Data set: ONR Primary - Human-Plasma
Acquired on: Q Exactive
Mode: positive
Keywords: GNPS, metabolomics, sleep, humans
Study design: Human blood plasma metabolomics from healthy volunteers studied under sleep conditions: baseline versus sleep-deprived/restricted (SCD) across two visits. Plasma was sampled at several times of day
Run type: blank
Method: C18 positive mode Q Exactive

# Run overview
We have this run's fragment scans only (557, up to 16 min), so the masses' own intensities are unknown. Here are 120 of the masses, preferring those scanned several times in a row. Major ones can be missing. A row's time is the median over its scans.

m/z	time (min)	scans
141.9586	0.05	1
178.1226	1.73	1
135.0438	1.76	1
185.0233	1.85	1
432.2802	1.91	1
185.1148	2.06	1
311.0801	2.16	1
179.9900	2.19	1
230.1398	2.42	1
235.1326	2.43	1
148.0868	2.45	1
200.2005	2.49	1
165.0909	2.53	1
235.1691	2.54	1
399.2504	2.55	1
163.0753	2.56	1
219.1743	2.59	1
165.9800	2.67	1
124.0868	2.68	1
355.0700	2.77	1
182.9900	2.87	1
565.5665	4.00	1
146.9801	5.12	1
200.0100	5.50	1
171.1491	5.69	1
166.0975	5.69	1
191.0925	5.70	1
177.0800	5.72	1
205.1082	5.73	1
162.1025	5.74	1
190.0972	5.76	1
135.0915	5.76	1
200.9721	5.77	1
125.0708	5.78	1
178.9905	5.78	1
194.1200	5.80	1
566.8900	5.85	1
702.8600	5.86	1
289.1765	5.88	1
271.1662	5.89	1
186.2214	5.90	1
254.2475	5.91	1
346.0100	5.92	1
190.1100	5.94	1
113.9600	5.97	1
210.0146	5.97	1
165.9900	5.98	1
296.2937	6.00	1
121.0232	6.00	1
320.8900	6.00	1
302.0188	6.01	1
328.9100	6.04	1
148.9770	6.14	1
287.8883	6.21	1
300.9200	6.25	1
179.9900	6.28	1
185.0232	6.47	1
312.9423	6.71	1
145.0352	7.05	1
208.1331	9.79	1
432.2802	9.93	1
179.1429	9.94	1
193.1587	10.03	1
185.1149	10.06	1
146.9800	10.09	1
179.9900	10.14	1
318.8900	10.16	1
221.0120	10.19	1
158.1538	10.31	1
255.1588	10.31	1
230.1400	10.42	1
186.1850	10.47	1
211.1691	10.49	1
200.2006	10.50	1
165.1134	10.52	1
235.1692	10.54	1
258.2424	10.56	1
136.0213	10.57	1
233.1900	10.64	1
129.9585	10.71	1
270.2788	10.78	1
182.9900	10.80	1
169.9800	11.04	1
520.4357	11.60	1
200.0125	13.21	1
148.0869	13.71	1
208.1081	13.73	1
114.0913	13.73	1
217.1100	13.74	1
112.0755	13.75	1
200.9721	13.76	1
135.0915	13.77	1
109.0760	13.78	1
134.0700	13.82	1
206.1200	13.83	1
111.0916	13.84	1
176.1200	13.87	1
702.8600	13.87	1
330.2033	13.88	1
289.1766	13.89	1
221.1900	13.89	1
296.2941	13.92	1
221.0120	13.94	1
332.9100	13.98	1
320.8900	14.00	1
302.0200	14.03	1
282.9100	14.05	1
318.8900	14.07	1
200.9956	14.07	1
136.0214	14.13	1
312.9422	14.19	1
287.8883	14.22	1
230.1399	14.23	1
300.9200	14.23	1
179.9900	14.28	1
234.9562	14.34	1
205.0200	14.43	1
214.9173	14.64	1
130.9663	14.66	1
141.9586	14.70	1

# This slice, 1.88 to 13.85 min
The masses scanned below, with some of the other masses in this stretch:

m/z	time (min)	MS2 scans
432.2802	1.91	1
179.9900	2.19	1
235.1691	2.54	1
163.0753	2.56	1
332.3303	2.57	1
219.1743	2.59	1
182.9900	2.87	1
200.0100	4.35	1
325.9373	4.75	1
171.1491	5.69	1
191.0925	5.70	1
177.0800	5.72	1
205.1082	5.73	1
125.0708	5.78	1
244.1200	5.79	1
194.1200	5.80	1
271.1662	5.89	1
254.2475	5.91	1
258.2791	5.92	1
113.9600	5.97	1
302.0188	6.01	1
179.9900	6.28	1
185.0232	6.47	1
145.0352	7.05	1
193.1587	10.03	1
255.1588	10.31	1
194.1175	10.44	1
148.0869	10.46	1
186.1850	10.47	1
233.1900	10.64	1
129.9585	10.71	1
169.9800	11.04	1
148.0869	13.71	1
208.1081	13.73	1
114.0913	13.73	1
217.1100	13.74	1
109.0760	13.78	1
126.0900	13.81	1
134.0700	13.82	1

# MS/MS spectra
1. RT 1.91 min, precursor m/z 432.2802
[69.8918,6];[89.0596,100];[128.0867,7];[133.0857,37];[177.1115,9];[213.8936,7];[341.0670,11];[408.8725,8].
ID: [M+NH4]+ of C18H38O10; probably Nonaethylene glycol, OCCOCCOCCOCCOCCOCCOCCOCCOCCO or a near isomer. Estimated probability 0.90. Likely class: Organooxygen compounds.
Ranked candidates for C18H38O10 [M+NH4]+:
Nonaethylene glycol, OCCOCCOCCOCCOCCOCCOCCOCCOCCO, p=42%
something else, p=58%
Peaks:
89.0596 C4H9O2+
133.0857 C6H13O3+
177.1115 C8H17O4+

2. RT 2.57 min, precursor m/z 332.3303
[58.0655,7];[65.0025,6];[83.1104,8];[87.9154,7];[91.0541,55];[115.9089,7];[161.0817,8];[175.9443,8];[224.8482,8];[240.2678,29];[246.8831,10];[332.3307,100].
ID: Tentatively Benzyl-dimethyl-tetradecylammonium, CCCCCCCCCCCCCC[N+](C)(C)Cc1ccccc1 or a related isomer (C23H42N, [M]+). Estimated probability 0.61. Likely class: Benzene and substituted derivatives.
Peaks:
58.0655 C3H8N+
91.0541 C7H7+
240.2678 C16H34N+
332.3307 C23H42N+ precursor

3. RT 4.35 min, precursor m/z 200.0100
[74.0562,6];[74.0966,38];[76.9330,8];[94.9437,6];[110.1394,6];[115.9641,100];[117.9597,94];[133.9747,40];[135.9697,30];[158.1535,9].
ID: Likely inorganic or metal-containing ion. Estimated probability 0.80.

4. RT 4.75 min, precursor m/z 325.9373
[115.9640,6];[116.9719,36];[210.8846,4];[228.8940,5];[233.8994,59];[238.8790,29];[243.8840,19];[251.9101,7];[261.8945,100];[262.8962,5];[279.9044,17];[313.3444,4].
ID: Likely inorganic or metal-containing ion. Estimated probability 0.80.

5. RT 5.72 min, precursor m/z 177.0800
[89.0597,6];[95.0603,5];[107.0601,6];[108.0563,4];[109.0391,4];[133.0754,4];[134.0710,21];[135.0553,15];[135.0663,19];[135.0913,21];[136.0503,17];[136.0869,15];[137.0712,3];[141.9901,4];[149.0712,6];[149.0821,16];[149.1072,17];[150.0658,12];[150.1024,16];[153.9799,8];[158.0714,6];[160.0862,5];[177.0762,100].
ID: No confident formula. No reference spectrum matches.

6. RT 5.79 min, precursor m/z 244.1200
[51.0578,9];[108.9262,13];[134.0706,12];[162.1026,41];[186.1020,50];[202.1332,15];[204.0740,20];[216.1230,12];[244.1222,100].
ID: No confident formula. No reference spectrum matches.

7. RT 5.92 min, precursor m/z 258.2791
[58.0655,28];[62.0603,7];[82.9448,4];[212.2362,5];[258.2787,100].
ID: C16H36NO+; most likely C16H35NO as [M+H]+. No structure assigned. Estimated probability 0.73.
Peaks:
58.0655 C3H8N+
62.0603 C2H8NO+
212.2362 C14H30N+
258.2787 C16H36NO+ precursor

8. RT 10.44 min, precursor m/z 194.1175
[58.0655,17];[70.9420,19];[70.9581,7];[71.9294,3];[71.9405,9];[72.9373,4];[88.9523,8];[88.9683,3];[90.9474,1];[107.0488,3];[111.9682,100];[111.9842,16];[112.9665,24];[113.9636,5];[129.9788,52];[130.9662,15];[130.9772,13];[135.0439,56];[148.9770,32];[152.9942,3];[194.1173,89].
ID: C11H16NO2+; most likely C11H16NO2 as [M]+. No structure assigned. Some main peaks are unassigned, so the spectrum may be mixed.

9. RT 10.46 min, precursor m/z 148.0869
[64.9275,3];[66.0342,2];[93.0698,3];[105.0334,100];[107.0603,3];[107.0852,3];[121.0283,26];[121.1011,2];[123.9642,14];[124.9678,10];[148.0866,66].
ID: Tentative composition C8H10N3+. A better scan would help confirm this.

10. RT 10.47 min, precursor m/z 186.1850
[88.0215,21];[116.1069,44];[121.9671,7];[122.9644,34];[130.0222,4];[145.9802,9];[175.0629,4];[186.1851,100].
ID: C11H24NO+; most likely C11H23NO as [M+H]+. No structure assigned.

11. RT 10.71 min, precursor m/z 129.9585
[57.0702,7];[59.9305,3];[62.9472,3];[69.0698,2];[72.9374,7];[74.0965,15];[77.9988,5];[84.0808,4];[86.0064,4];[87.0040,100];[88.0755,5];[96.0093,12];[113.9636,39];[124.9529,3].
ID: No confident formula. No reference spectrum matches.

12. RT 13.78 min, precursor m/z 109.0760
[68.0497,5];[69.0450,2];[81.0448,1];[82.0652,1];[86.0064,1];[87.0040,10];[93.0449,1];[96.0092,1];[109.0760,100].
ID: The ion is C6H9N2+.

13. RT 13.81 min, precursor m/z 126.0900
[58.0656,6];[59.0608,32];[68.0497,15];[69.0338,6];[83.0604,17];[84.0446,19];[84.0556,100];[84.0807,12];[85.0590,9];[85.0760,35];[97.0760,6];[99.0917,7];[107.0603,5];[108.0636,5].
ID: No confident formula. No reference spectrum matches.

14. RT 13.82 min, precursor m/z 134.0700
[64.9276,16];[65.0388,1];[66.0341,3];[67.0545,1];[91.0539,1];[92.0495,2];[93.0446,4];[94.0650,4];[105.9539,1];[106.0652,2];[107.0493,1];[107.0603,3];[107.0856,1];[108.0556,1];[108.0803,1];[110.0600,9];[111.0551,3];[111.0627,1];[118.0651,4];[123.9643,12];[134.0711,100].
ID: C7H8N3+; most likely C7H7N3 as [M+H]+. No structure assigned.

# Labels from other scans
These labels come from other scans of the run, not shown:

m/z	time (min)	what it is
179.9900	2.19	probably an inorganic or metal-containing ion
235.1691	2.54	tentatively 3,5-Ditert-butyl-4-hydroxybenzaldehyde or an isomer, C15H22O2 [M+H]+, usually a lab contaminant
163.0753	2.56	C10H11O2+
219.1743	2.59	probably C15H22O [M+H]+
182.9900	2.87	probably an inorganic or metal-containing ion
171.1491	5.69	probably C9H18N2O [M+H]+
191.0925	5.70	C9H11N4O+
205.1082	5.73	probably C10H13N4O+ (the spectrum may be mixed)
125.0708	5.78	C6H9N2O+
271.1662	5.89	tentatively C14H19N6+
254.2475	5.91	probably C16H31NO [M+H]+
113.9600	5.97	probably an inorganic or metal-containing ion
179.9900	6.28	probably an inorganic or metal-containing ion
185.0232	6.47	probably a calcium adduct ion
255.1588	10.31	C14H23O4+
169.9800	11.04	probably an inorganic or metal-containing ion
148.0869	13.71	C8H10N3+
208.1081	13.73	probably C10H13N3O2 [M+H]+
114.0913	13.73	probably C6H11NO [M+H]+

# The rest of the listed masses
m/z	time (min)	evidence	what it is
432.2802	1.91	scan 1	likely Nonaethylene glycol or an isomer, C18H38O10 [M+NH4]+, usually a lab contaminant
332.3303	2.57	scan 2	tentatively Benzyl-dimethyl-tetradecylammonium or an isomer, C23H42N [M]+, usually a lab contaminant
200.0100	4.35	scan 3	probably an inorganic or metal-containing ion
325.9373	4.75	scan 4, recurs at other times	probably an inorganic or metal-containing ion (perhaps background, or a peak's tail)
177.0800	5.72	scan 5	unlabelled
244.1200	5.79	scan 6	unlabelled
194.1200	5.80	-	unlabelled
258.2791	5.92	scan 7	probably C16H35NO [M+H]+
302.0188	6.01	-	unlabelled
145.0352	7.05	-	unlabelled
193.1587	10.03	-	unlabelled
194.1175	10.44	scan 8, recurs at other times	probably C11H16NO2 [M]+ (the spectrum may be mixed) (perhaps background, or a peak's tail)
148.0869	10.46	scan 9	tentatively C8H10N3+
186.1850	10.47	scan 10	probably C11H23NO [M+H]+
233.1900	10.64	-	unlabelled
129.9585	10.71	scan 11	unlabelled
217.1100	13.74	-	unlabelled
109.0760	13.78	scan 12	probably C6H9N2+
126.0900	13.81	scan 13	unlabelled
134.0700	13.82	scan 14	probably C7H7N3 [M+H]+